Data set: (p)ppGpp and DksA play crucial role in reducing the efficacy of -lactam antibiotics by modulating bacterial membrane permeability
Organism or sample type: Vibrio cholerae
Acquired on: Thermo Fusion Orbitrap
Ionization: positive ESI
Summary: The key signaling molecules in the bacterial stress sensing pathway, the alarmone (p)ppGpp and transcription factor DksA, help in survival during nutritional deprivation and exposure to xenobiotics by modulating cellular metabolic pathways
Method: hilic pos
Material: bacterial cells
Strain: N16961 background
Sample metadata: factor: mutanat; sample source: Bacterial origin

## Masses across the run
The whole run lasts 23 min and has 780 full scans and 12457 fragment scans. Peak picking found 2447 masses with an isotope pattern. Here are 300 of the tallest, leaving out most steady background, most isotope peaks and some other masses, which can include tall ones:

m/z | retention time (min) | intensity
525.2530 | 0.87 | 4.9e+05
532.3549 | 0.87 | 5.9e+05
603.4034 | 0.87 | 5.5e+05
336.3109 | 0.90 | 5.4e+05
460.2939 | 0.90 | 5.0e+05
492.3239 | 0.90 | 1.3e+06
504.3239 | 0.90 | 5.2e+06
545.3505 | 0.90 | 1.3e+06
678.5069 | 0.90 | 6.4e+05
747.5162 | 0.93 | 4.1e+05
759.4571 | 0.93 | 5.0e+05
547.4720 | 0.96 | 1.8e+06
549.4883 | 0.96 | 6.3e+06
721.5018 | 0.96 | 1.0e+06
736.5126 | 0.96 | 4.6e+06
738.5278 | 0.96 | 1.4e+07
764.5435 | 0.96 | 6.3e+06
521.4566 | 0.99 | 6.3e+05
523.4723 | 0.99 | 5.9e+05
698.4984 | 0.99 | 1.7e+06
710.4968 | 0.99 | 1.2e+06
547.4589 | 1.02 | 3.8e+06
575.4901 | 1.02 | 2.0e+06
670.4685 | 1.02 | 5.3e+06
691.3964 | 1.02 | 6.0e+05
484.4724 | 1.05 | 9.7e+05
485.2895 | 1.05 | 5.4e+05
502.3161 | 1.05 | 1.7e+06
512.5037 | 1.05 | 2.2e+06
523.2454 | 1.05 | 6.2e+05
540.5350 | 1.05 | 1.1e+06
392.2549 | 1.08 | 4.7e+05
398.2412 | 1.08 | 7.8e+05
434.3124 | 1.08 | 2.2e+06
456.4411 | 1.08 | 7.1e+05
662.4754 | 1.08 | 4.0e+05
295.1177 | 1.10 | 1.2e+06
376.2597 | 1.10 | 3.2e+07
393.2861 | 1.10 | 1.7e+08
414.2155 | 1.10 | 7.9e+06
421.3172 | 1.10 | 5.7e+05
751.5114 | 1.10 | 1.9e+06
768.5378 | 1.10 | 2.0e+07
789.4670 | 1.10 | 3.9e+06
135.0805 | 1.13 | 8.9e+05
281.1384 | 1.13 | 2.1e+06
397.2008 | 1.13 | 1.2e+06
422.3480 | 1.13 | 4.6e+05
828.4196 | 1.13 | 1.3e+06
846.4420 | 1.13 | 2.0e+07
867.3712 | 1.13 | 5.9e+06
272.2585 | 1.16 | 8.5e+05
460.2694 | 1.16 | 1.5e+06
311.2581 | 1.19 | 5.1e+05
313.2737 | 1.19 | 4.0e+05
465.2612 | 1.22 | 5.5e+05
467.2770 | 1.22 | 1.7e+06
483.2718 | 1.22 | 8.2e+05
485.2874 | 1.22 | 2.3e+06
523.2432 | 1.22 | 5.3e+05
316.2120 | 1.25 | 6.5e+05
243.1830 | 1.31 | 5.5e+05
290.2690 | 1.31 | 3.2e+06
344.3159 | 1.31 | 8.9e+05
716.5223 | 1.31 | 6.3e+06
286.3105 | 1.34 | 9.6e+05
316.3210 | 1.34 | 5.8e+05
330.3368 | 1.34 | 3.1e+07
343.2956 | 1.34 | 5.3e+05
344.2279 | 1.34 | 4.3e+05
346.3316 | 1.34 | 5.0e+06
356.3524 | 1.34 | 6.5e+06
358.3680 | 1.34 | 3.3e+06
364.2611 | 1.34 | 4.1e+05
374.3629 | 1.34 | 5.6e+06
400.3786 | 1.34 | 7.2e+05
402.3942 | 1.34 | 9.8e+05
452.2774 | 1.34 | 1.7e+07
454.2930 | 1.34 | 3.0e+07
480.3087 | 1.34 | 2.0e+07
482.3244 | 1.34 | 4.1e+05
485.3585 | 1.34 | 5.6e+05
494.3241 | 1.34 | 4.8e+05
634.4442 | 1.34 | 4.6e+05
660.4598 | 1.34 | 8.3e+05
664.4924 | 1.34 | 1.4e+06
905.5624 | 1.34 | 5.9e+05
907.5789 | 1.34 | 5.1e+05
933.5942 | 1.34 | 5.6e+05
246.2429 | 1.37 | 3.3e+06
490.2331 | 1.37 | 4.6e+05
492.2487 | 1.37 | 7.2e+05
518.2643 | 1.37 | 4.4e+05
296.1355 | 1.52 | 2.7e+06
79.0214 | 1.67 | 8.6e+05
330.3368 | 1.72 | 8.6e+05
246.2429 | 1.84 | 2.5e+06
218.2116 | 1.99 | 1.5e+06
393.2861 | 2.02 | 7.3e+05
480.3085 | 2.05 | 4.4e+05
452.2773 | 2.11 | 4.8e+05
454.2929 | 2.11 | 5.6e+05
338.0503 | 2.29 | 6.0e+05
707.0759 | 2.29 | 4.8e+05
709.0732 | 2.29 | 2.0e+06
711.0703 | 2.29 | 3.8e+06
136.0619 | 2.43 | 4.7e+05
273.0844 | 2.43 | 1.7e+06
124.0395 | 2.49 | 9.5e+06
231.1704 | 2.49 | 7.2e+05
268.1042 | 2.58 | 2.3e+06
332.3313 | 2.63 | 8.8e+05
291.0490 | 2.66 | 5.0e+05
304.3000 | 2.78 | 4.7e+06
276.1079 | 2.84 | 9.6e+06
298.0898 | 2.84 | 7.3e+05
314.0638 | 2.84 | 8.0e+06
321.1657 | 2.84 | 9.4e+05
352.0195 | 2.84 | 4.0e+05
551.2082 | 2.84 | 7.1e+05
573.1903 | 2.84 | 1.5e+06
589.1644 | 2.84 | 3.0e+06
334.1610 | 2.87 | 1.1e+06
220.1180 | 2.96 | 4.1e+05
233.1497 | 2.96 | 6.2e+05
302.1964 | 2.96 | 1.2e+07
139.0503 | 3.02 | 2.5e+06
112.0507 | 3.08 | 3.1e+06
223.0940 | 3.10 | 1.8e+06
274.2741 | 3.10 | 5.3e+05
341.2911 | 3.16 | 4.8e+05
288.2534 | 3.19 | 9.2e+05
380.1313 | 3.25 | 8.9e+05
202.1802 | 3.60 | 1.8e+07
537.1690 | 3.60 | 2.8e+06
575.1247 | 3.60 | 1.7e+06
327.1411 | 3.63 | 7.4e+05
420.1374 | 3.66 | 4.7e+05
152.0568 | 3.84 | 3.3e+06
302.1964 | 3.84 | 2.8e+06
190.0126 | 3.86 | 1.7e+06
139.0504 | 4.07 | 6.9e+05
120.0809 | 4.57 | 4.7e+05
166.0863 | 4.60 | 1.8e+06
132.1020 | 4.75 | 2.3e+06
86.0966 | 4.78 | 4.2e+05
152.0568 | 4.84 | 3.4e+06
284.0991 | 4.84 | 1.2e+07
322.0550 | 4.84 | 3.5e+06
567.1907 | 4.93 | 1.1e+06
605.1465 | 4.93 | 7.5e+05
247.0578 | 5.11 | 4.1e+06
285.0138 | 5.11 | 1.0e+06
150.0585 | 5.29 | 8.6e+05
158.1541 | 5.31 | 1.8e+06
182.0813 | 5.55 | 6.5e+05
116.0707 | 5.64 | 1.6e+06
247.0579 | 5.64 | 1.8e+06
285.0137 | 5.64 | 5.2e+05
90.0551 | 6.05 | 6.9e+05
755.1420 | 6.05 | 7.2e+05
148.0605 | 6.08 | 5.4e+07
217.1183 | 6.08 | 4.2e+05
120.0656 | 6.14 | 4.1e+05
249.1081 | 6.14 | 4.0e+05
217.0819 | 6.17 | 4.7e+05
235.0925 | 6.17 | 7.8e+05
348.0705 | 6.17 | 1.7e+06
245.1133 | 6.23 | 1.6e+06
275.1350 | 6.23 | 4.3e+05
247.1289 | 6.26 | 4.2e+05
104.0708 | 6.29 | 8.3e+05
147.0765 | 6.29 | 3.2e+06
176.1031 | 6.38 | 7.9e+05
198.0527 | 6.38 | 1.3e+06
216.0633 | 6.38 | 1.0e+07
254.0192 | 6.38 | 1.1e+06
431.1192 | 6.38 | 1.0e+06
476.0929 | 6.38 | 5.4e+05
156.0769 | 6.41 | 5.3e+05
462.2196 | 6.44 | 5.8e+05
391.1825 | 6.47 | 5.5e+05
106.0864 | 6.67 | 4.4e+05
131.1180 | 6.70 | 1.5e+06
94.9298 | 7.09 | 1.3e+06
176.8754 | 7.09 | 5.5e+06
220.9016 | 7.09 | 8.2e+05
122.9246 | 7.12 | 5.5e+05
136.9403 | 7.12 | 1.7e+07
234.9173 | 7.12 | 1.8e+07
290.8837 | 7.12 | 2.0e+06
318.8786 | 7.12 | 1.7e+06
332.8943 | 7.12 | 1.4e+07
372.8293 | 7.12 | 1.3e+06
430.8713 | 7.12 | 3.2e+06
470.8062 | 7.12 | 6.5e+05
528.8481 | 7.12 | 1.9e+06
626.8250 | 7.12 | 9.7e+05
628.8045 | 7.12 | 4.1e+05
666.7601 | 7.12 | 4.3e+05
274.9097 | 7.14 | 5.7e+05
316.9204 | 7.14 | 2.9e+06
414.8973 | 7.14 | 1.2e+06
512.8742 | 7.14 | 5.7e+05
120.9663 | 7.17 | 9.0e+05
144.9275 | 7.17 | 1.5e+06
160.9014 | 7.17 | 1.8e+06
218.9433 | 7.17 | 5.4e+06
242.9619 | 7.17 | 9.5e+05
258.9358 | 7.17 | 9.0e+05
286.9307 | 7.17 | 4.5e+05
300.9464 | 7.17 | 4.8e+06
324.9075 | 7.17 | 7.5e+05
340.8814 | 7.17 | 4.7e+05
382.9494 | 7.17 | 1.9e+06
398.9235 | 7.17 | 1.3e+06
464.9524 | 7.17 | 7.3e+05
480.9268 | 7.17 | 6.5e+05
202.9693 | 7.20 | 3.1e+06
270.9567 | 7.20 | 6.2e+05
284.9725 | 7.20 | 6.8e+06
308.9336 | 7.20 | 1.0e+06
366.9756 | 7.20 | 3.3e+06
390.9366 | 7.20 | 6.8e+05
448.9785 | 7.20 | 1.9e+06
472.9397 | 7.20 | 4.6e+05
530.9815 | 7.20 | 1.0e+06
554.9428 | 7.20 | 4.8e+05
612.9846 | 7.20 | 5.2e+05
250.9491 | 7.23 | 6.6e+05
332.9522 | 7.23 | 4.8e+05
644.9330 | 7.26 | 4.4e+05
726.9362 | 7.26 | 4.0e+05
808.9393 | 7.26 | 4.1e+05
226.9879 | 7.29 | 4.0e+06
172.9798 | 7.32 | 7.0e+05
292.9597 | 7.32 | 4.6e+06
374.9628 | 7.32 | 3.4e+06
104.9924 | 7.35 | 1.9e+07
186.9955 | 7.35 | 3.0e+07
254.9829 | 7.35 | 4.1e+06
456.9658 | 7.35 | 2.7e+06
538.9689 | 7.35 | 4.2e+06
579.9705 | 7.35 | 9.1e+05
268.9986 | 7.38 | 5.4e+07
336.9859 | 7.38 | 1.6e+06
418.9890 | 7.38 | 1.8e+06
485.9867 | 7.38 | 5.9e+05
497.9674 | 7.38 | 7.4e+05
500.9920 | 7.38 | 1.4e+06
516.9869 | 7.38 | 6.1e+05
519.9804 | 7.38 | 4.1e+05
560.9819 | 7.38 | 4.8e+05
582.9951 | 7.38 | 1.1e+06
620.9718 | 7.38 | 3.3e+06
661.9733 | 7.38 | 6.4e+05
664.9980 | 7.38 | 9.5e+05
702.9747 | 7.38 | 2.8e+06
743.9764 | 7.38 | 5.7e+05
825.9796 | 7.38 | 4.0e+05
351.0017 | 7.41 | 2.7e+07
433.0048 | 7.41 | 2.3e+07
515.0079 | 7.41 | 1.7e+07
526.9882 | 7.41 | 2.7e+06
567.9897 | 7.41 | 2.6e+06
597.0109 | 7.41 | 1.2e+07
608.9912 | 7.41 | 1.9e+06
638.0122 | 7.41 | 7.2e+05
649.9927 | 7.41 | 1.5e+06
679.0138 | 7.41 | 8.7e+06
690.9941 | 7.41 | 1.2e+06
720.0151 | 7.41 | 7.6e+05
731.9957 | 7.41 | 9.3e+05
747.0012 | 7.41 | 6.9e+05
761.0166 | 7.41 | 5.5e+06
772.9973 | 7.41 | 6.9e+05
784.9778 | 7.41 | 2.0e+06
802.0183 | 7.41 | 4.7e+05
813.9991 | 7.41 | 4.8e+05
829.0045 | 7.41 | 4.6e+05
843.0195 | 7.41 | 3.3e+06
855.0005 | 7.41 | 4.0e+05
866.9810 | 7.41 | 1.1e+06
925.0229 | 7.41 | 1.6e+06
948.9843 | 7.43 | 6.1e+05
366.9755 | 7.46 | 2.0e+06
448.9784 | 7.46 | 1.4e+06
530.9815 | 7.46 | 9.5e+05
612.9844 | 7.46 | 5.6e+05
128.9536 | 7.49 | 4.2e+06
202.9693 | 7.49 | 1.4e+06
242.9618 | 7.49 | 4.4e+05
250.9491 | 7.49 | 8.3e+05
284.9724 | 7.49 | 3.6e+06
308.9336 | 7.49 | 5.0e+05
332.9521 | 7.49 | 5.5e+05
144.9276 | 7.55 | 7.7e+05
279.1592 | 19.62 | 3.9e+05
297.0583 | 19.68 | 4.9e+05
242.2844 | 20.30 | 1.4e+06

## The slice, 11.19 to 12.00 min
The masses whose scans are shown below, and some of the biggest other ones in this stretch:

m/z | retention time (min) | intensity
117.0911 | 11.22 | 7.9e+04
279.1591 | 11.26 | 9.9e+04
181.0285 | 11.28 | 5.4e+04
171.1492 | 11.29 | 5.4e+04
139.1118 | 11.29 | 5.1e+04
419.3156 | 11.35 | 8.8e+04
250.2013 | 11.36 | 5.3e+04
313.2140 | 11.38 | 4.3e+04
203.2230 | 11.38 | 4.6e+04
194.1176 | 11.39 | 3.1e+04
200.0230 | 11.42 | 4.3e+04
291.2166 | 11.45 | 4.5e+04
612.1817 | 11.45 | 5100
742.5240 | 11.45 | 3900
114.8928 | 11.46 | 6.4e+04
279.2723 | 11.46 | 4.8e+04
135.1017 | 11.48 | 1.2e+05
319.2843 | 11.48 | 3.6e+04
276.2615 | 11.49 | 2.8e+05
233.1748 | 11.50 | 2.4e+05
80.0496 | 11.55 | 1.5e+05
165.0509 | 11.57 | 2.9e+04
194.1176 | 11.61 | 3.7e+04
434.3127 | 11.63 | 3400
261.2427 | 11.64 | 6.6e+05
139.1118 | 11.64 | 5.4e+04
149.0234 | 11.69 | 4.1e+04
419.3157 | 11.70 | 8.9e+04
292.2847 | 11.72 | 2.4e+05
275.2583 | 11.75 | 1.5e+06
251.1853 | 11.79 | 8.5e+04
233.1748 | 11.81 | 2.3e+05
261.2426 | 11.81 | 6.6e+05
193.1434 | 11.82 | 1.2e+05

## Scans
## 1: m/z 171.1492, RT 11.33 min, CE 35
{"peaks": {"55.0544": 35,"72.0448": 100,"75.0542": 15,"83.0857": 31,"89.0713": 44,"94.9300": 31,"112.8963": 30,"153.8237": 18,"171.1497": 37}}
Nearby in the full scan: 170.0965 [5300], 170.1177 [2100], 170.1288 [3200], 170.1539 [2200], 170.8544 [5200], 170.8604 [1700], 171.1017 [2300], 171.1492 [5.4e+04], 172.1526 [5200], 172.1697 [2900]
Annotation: Fragments: 89.0713 C3H9N2O+, 72.0448 C3H6NO+. [M+H]+ of C9H18N2O; best candidate, uncertain: 3-Cyclohexyl-1,1-dimethylurea, CN(C)C(=O)NC1CCCCC1. (p = 0.60).
Chance of each structure for C9H18N2O [M+H]+:
3-Cyclohexyl-1,1-dimethylurea, CN(C)C(=O)NC1CCCCC1 (0.60)
N,N,4,4,6-pentamethyl-5,6-dihydro-1,3-oxazin-2-amine, CC1CC(C)(C)N=C(N(C)C)O1 (0.05)
something else (0.35)

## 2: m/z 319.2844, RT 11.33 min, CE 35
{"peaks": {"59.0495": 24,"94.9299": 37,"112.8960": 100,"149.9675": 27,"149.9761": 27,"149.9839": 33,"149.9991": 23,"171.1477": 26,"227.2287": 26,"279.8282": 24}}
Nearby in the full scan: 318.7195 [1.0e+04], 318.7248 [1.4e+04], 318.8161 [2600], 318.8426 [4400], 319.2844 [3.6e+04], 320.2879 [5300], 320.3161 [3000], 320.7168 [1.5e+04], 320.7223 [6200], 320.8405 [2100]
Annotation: Ion formula probably C18H39O4+. Another ion of the same compound would help confirm this. Much of the strong signal is not assigned to this ion.

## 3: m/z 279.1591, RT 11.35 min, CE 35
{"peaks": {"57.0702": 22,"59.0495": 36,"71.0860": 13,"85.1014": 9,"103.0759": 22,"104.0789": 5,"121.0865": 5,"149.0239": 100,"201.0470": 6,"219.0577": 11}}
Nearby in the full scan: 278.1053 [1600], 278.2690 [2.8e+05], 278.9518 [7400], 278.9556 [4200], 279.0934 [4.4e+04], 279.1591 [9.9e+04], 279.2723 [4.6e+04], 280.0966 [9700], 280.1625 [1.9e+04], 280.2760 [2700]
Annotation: C16H23O4+; most likely C16H22O4 as [M+H]+. No structure assigned. (p = 0.78) The spectrum may be mixed.
Chance of each structure for C16H22O4 [M+H]+:
Octyl hydrogen phthalate, CCCCCCCCOC(=O)c1ccccc1C(=O)O (0.21)
Diisobutyl phthalate, CC(C)COC(=O)c1ccccc1C(=O)OCC(C)C (0.08)
Dibutyl phthalate, CCCCOC(=O)c1ccccc1C(=O)OCCCC (0.06)
something else (0.65)

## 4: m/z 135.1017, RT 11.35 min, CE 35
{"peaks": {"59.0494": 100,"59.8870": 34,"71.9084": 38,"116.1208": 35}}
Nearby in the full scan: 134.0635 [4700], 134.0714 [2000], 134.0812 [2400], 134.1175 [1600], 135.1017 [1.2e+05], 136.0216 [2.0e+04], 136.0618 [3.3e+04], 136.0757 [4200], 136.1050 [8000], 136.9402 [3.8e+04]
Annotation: C6H15O3+; most likely C6H14O3 as [M+H]+. No structure assigned. Much of the strong signal is not assigned to this ion.

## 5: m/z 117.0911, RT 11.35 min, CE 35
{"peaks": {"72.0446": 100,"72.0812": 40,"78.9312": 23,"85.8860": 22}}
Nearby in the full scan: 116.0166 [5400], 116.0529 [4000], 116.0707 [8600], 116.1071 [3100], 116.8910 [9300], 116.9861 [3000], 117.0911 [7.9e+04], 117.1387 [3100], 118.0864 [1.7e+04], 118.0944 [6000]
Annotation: C6H13O2+; most likely C6H12O2 as [M+H]+. No structure assigned. Much of the strong signal is not assigned to this ion.

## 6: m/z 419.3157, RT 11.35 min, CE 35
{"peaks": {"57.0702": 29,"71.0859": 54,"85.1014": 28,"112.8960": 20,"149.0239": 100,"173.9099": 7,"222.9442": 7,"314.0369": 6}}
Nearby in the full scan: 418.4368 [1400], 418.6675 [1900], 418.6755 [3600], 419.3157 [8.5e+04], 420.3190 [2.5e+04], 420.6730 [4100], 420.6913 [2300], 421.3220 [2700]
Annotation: Formula candidates: C26H43O4+ 0.90. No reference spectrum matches.

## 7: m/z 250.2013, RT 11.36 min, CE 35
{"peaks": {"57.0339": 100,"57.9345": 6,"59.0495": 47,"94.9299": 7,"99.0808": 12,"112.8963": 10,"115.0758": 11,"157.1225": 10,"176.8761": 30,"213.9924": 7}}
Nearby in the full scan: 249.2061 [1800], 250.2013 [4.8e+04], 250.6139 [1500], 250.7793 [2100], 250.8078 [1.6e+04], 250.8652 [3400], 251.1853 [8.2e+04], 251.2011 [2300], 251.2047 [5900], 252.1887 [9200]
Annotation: Assigned product ions: 157.1225 C9H17O2+, 115.0758 C6H11O2+, 99.0808 C6H11O+, 59.0495 C3H7O+, 57.0339 C3H5O+. Ion formula probably C12H28NO4+. (p = 0.67).
Chance of each structure for C12H24O4 [M+NH4]+:
C=CCOCC(C)OCC(C)OCC(C)O (0.31)
2-[2-(2-prop-2-enoxypropoxy)propoxy]propan-1-ol, C=CCOC(C)COC(C)COC(C)CO (0.05)
something else (0.64)

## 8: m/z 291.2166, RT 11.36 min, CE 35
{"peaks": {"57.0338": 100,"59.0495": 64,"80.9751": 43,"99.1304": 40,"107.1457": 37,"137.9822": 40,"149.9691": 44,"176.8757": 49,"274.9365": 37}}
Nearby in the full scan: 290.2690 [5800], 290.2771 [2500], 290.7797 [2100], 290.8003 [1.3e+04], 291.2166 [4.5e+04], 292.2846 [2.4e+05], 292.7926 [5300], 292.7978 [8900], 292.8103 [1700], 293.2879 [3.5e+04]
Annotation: Assigned ions: 59.0495 C3H7O+, 57.0338 C3H5O+. Ion formula probably C15H31O5+. Much of the strong signal is not assigned to this ion.

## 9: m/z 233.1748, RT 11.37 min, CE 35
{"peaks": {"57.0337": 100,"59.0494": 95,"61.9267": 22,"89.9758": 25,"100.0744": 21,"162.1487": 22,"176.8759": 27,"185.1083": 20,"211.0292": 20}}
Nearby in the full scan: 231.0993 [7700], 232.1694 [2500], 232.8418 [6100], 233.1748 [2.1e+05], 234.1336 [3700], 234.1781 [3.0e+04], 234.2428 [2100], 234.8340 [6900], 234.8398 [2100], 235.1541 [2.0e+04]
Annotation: The ion is C12H25O4+. This scan alone may not settle the call. (p = 0.96)

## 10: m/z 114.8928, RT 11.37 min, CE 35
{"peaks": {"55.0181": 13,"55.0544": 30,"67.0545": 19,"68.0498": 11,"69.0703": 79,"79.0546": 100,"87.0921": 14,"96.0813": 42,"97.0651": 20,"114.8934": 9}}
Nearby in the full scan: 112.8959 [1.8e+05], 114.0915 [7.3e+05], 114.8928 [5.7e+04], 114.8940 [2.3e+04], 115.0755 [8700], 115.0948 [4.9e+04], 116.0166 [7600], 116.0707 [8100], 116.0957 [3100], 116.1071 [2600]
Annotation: No formula scored well. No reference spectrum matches. The spectrum may be mixed.

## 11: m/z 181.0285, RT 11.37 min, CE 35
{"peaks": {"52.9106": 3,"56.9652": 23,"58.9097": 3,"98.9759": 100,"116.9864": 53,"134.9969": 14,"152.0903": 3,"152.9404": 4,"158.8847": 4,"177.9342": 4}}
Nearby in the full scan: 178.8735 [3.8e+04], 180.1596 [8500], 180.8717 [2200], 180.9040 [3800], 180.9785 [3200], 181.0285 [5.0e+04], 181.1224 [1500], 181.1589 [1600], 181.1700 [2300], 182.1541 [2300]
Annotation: Likely inorganic or metal-containing ion. (p = 0.80)

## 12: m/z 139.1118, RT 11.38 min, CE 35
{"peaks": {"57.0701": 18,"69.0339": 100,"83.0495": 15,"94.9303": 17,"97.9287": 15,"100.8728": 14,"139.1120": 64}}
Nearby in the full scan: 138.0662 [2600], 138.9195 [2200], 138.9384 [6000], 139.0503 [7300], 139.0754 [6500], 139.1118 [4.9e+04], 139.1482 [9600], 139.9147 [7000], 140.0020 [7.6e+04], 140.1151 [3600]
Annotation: Losses from the precursor: C4H8 to 83.0495. C9H15O+; most likely C9H14O as [M+H]+. No structure assigned. (p = 0.85).
Chance of each structure for C9H14O [M+H]+:
Isophorone, CC1=CC(=O)CC(C)(C)C1 (0.35)
2-pentylfuran, CCCCCc1ccco1 (0.06)
Nona-2,5-dien-4-one, CC=CC(=O)C=CCCC (0.03)
something else (0.56)

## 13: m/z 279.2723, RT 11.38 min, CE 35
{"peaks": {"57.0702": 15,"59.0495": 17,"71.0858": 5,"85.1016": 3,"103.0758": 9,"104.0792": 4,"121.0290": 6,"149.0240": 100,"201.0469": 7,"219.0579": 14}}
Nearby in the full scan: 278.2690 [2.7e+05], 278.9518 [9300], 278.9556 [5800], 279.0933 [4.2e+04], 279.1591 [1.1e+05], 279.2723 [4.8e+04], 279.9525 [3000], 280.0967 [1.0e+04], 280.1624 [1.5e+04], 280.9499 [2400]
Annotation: The ion is C15H36NO3+. The selected precursor is its M+1 isotope peak. The spectrum may be mixed.

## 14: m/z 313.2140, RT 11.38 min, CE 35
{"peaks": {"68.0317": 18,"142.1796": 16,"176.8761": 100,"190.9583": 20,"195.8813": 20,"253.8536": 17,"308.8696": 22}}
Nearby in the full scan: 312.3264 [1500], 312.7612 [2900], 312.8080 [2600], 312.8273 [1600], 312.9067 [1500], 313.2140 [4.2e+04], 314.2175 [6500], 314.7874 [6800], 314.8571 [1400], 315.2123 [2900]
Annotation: The ion is C16H34KO3+. Another ion of the same compound would help confirm this. Much of the strong signal is not assigned to this ion.

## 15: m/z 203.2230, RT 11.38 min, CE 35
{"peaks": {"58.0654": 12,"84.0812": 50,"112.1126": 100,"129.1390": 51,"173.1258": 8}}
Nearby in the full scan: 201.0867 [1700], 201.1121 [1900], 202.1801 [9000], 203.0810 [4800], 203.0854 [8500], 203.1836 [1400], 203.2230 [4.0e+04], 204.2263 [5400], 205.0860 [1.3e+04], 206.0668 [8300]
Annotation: Spermine, NCCCNCCCCNCCCN; C10H26N4, [M+H]+. No standard was run. (p = 0.92). Class: Organonitrogen compounds.
Chance of each structure for C10H26N4 [M+H]+:
Spermine, NCCCNCCCCNCCCN (0.92)
something else (0.08)

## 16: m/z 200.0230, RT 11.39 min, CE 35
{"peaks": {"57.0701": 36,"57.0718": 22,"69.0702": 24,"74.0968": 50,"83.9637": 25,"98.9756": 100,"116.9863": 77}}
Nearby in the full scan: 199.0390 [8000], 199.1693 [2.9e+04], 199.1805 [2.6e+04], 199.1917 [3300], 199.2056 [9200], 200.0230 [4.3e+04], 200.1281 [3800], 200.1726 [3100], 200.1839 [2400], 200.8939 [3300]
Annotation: Likely inorganic or metal-containing ion. (p = 0.80)

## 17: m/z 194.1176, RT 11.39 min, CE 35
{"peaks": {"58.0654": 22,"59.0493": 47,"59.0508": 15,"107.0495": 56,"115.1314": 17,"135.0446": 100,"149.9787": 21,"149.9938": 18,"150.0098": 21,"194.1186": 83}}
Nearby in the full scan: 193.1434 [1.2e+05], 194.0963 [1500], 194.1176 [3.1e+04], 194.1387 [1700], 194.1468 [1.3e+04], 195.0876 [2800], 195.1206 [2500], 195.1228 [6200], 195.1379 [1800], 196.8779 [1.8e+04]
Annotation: Losses from the precursor: C3H9N to 135.0446. The ion is C11H16NO2+. This scan alone may not settle the call. (p = 0.98).
Chance of each structure for C11H16NO2 [M]+:
(4-carboxyphenyl)methyl-trimethylazanium, C[N+](C)(C)Cc1ccc(C(=O)O)cc1 (0.27)
something else (0.73)

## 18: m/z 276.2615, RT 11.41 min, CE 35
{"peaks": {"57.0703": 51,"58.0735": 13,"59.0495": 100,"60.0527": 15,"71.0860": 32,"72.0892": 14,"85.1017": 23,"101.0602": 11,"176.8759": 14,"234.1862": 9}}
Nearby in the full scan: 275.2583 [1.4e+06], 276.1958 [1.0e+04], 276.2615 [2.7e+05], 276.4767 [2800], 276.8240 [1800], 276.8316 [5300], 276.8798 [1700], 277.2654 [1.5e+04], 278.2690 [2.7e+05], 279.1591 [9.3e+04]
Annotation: C16H35O3+; most likely C16H34O3 as [M+H]+. No structure assigned. The selected precursor is its M+1 isotope peak. (p = 0.92)

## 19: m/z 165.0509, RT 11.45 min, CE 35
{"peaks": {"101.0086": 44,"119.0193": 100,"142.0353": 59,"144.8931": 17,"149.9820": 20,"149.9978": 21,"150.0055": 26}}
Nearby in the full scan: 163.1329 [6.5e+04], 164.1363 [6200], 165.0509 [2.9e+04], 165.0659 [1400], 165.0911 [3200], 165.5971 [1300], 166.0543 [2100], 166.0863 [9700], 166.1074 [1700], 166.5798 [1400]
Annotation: Probably not a sample metabolite as such: magnesium adduct ion, MgC6H9N2O2+. (p = 0.65)

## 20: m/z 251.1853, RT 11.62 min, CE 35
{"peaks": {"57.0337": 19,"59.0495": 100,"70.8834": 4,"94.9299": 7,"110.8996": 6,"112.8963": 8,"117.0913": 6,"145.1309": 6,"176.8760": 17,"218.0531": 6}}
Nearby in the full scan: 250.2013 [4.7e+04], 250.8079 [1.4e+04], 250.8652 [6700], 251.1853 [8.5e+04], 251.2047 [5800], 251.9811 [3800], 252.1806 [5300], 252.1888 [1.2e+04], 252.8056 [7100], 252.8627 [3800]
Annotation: The ion is C12H27O5+. Another ion of the same compound would help confirm this. (p = 0.93)

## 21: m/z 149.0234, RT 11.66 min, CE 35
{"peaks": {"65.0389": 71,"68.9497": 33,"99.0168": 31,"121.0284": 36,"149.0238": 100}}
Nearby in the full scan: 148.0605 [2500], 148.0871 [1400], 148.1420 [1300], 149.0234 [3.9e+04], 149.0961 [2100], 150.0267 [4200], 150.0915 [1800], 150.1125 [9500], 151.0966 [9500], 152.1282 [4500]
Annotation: Assigned product ions: 121.0284 C7H5O2+, 65.0389 C5H5+. The ion is C8H5O3+. (p = 1.00)

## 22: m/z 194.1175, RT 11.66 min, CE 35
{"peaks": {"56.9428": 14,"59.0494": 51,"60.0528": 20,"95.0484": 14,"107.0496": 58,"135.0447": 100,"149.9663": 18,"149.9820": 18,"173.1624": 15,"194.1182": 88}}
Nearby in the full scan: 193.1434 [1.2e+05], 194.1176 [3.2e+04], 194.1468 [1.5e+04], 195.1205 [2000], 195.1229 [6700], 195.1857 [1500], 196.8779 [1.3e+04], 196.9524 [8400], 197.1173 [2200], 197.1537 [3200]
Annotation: The ion is C11H16NO2+. (p = 1.00).
Chance of each structure for C11H16NO2 [M]+:
(4-carboxyphenyl)methyl-trimethylazanium, C[N+](C)(C)Cc1ccc(C(=O)O)cc1 (0.26)
something else (0.74)

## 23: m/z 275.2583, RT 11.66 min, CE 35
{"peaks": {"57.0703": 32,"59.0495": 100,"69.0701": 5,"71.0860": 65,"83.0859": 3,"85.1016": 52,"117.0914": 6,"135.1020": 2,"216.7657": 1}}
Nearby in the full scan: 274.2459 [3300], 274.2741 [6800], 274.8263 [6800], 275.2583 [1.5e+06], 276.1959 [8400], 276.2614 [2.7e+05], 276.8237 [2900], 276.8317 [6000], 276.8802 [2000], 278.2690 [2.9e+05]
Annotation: C16H35O3+; most likely C16H34O3 as [M+H]+. No structure assigned. (p = 0.99).
Chance of each structure for C16H34O3 [M+H]+:
1-(1-decoxypropan-2-yloxy)propan-2-ol, CCCCCCCCCCOCC(C)OCC(C)O (0.11)
CC(C)CCCC(C)CCOCC(C)OCC(C)O (in silico) (0.08)
something else (0.81)

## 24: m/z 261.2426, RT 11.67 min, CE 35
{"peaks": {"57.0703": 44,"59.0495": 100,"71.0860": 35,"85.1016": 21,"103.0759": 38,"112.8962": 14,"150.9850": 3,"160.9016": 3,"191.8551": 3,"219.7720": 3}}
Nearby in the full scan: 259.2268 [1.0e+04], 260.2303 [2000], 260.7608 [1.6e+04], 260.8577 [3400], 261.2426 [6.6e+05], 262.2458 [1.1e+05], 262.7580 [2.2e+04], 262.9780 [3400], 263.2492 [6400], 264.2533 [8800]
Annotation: C15H33O3+; most likely C15H32O3 as [M+H]+. No structure assigned. (p = 0.97). Class: Organooxygen compounds.
Chance of each structure for C15H32O3 [M+H]+:
1-[2-(2-methoxyethoxy)ethoxy]decane, CCCCCCCCCCOCCOCCOC (0.45)
something else (0.55)

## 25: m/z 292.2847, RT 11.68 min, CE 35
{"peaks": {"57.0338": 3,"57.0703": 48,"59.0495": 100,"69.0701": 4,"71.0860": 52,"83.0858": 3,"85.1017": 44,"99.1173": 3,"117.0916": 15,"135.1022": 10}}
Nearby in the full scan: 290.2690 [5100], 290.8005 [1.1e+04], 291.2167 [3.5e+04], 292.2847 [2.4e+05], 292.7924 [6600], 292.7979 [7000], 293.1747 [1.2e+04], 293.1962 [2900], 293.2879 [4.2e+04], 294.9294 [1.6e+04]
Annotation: C16H38NO3+; most likely C16H34O3 as [M+NH4]+. No structure assigned. (p = 0.95)

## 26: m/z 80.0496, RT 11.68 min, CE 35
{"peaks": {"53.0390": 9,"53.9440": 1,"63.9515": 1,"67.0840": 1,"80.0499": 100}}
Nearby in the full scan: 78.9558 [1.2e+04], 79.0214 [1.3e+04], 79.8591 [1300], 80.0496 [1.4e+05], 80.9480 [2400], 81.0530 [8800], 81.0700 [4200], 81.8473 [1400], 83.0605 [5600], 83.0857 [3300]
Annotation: The ion is C5H6N+. (p = 1.00)

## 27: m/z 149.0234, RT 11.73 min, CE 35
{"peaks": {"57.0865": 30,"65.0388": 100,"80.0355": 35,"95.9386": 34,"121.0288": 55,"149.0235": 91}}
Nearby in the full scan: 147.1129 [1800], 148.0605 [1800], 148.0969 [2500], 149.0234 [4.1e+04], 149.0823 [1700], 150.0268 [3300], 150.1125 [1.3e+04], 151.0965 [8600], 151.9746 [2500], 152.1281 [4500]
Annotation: Fragments: 121.0288 C7H5O2+, 65.0388 C5H5+. The ion is C8H5O3+. (p = 1.00)

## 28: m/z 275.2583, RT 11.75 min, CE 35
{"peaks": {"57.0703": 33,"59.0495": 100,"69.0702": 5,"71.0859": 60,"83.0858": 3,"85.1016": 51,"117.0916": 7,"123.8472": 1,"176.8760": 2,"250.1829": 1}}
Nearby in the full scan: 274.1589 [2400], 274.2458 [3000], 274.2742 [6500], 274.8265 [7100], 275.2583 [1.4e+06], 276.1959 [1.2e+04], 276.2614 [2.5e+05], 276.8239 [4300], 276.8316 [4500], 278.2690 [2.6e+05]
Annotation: C16H35O3+; most likely C16H34O3 as [M+H]+. No structure assigned. (p = 0.99).
Chance of each structure for C16H34O3 [M+H]+:
1-(1-decoxypropan-2-yloxy)propan-2-ol, CCCCCCCCCCOCC(C)OCC(C)O (0.11)
CC(C)CCCC(C)CCOCC(C)OCC(C)O (in silico) (0.08)
something else (0.81)

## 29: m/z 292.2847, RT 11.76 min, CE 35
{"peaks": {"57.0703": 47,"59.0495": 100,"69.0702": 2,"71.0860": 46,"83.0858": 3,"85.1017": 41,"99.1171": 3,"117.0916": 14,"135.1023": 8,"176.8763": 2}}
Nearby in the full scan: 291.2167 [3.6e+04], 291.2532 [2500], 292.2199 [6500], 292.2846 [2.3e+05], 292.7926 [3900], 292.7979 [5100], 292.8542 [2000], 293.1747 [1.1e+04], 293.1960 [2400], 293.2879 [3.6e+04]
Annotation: C16H38NO3+; most likely C16H34O3 as [M+NH4]+. No structure assigned. (p = 0.95)

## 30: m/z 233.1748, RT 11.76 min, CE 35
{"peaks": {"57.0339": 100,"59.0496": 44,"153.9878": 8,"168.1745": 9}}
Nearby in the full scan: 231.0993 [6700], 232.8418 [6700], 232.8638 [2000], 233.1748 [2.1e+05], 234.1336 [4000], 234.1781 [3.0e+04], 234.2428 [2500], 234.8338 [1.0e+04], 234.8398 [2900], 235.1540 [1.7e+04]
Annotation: Fragments: 59.0496 C3H7O+, 57.0339 C3H5O+. The ion is C12H25O4+. (p = 0.94).
Chance of each structure:
3-[3-(3-prop-2-enoxypropoxy)propoxy]propan-1-ol, C=CCOCCCOCCCOCCCO as [M+H]+ (0.07)
Tetrapropylene glycol, CC(O)COC(C)COC(C)COC(C)CO as [M+H-H2O]+ (0.06)
CC=COC(C)COCC(C)OCC(C)O as [M+H]+ (in silico) (0.04)
something else (0.83)

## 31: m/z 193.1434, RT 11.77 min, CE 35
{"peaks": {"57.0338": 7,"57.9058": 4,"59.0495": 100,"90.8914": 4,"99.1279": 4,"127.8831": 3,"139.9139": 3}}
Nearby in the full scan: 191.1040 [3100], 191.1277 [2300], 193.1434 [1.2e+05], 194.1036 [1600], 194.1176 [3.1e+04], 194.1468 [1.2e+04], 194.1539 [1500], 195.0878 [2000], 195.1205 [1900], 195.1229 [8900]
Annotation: Assigned product ions: 59.0495 C3H7O+, 57.0338 C3H5O+. The ion is C9H21O4+. (p = 0.93).
Chance of each structure for C9H20O4 [M+H]+:
2-[2-(2-hydroxypropoxy)propoxy]propan-1-ol, CC(O)COC(C)COC(C)CO (0.20)
CC(CO)OCCCOCCCO (in silico) (0.04)
CCOCCC(OCC)OCCO (in silico) (0.03)
something else (0.73)

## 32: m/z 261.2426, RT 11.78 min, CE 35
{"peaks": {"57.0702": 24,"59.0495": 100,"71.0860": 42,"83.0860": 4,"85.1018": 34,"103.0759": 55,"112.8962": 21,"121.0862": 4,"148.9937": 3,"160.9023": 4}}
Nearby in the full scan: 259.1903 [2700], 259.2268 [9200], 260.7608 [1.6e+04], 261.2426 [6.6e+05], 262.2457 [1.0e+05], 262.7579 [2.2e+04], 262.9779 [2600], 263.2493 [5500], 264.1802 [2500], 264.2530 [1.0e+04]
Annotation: C15H33O3+; most likely C15H32O3 as [M+H]+. No structure assigned. (p = 0.97). Class: Organooxygen compounds.
Chance of each structure for C15H32O3 [M+H]+:
1-[2-(2-methoxyethoxy)ethoxy]decane, CCCCCCCCCCOCCOCCOC (0.45)
something else (0.55)

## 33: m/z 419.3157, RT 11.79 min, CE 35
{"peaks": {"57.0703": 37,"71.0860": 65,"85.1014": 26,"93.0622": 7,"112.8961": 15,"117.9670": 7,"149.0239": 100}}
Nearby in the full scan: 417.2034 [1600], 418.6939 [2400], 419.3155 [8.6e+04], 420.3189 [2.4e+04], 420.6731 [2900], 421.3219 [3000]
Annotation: The ion is best explained as C26H43O4+.

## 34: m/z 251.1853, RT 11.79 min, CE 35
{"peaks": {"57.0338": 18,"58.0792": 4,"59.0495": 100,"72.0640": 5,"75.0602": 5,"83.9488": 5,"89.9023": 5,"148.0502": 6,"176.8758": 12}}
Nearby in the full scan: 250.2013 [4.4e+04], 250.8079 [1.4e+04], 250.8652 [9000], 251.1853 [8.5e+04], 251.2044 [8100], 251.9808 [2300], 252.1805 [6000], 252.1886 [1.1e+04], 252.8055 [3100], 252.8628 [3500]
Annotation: The ion is C12H27O5+. Another ion of the same compound would help confirm this. (p = 0.95)

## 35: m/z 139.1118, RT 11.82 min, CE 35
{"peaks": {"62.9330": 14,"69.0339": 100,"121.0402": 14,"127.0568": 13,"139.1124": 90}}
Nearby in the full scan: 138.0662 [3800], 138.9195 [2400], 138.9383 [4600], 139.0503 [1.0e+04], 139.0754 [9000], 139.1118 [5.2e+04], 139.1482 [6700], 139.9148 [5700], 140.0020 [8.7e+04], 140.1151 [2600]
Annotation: The ion is C9H15O+. (p = 0.97).
Chance of each structure for C9H14O [M+H]+:
Isophorone, CC1=CC(=O)CC(C)(C)C1 (0.34)
something else (0.66)

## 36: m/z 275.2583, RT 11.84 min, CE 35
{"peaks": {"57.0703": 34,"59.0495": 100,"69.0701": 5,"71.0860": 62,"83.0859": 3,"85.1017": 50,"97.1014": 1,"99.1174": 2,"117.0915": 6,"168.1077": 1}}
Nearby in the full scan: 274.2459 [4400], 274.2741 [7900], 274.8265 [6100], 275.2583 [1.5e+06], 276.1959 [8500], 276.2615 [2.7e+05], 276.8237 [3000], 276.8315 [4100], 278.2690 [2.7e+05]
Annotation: C16H35O3+; most likely C16H34O3 as [M+H]+. No structure assigned. (p = 0.99).
Chance of each structure for C16H34O3 [M+H]+:
1-(1-decoxypropan-2-yloxy)propan-2-ol, CCCCCCCCCCOCC(C)OCC(C)O (0.11)
CC(C)CCCC(C)CCOCC(C)OCC(C)O (in silico) (0.08)
something else (0.81)

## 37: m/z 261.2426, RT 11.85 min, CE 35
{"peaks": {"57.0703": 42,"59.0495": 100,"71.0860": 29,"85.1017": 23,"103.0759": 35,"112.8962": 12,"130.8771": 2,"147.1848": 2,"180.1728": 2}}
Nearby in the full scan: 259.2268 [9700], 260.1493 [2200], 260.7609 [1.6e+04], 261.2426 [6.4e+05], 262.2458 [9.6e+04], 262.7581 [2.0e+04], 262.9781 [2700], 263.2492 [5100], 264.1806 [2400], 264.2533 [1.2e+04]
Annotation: C15H33O3+; most likely C15H32O3 as [M+H]+. No structure assigned. (p = 0.97). Class: Organooxygen compounds.
Chance of each structure for C15H32O3 [M+H]+:
1-[2-(2-methoxyethoxy)ethoxy]decane, CCCCCCCCCCOCCOCCOC (0.45)
something else (0.55)

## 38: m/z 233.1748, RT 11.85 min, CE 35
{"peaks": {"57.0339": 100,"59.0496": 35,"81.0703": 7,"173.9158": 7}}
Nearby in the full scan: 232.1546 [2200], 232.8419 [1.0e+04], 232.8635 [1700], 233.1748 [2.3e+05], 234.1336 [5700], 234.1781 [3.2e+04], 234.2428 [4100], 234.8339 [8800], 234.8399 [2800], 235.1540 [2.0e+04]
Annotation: The ion is C12H25O4+. (p = 0.98).
Chance of each structure:
C=CCOCC(C)OCC(C)OCC(C)O as [M+H]+ (0.05)
Tetrapropylene glycol, CC(O)COC(C)COC(C)COC(C)CO as [M+H-H2O]+ (0.05)
something else (0.90)

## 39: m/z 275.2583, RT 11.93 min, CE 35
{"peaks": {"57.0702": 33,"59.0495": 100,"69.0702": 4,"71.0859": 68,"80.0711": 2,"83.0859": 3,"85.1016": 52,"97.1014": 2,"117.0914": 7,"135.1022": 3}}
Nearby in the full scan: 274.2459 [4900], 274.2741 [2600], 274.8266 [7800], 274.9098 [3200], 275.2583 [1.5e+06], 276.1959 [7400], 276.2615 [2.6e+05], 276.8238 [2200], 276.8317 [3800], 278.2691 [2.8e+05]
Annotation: C16H35O3+; most likely C16H34O3 as [M+H]+. No structure assigned. (p = 0.99).
Chance of each structure for C16H34O3 [M+H]+:
1-(1-decoxypropan-2-yloxy)propan-2-ol, CCCCCCCCCCOCC(C)OCC(C)O (0.11)
CC(C)CCCC(C)CCOCC(C)OCC(C)O (in silico) (0.08)
something else (0.81)

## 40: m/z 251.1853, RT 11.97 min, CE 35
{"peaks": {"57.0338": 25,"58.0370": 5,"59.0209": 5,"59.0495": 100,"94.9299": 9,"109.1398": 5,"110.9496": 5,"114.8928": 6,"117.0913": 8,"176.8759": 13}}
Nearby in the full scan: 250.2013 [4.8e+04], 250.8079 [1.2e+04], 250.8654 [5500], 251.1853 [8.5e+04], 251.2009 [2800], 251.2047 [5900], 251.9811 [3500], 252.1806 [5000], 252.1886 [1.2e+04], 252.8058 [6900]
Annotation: The ion is C12H27O5+. Another ion of the same compound would help confirm this. (p = 0.93)

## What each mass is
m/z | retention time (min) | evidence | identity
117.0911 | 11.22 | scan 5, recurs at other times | probably C6H12O2 [M+H]+ (the spectrum may be mixed) (perhaps background, or a peak's tail)
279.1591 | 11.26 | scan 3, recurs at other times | probably C16H22O4 [M+H]+ (the spectrum may be mixed) (perhaps background, or a peak's tail)
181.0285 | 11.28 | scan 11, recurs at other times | probably an inorganic or metal-containing ion (perhaps background, or a peak's tail)
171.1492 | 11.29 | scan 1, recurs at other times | tentatively 3-Cyclohexyl-1,1-dimethylurea, C9H18N2O [M+H]+ (perhaps background, or a peak's tail)
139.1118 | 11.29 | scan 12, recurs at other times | probably C9H14O [M+H]+ (perhaps background, or a peak's tail)
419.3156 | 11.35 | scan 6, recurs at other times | unknown (perhaps background, or a peak's tail)
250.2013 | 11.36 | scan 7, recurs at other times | tentatively C12H28NO4+ (perhaps background, or a peak's tail)
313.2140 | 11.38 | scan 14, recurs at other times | probably C16H34KO3+ (the spectrum may be mixed) (perhaps background, or a peak's tail)
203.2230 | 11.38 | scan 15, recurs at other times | Spermine, C10H26N4 [M+H]+ (perhaps background, or a peak's tail)
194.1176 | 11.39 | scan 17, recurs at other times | probably C11H16NO2+ (perhaps background, or a peak's tail)
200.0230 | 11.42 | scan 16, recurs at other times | probably an inorganic or metal-containing ion (perhaps background, or a peak's tail)
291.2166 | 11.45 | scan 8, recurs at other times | tentatively C15H31O5+ (the spectrum may be mixed) (perhaps background, or a peak's tail)
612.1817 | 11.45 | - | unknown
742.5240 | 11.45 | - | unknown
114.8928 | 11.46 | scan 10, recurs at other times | unknown (perhaps background, or a peak's tail)
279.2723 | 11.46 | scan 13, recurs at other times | perhaps an isotope peak of C15H36NO3+ (perhaps background, or a peak's tail)
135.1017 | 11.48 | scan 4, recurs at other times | probably C6H14O3 [M+H]+ (the spectrum may be mixed) (perhaps background, or a peak's tail)
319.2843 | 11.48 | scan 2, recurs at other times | tentatively C18H39O4+ (the spectrum may be mixed) (perhaps background, or a peak's tail)
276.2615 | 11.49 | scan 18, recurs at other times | perhaps an isotope peak of C16H35O3+ (perhaps background, or a peak's tail)
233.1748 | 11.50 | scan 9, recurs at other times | probably C12H25O4+ (perhaps background, or a peak's tail)
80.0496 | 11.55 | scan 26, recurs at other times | C5H6N+ (perhaps background, or a peak's tail)
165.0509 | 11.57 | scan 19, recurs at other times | probably a magnesium adduct ion (perhaps background, or a peak's tail)
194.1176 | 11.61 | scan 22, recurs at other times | C11H16NO2+ (perhaps background, or a peak's tail)
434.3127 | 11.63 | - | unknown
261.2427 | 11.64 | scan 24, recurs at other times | probably C15H32O3 [M+H]+ (perhaps background, or a peak's tail)
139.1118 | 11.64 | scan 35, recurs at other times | C9H15O+ (perhaps background, or a peak's tail)
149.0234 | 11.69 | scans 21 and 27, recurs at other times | C8H5O3+ (perhaps background, or a peak's tail)
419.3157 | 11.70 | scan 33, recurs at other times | C26H43O4+ (perhaps background, or a peak's tail)
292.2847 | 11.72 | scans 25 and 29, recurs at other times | probably C16H34O3 [M+NH4]+ (perhaps background, or a peak's tail)
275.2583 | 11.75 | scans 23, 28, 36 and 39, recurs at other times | probably C16H34O3 [M+H]+ (perhaps background, or a peak's tail)
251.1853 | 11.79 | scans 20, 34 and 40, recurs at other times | probably C12H27O5+ (perhaps background, or a peak's tail)
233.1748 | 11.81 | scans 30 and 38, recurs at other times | C12H25O4+ (perhaps background, or a peak's tail)
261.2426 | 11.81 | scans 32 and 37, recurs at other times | probably C15H32O3 [M+H]+ (perhaps background, or a peak's tail)
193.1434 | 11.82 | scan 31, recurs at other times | C9H21O4+ (perhaps background, or a peak's tail)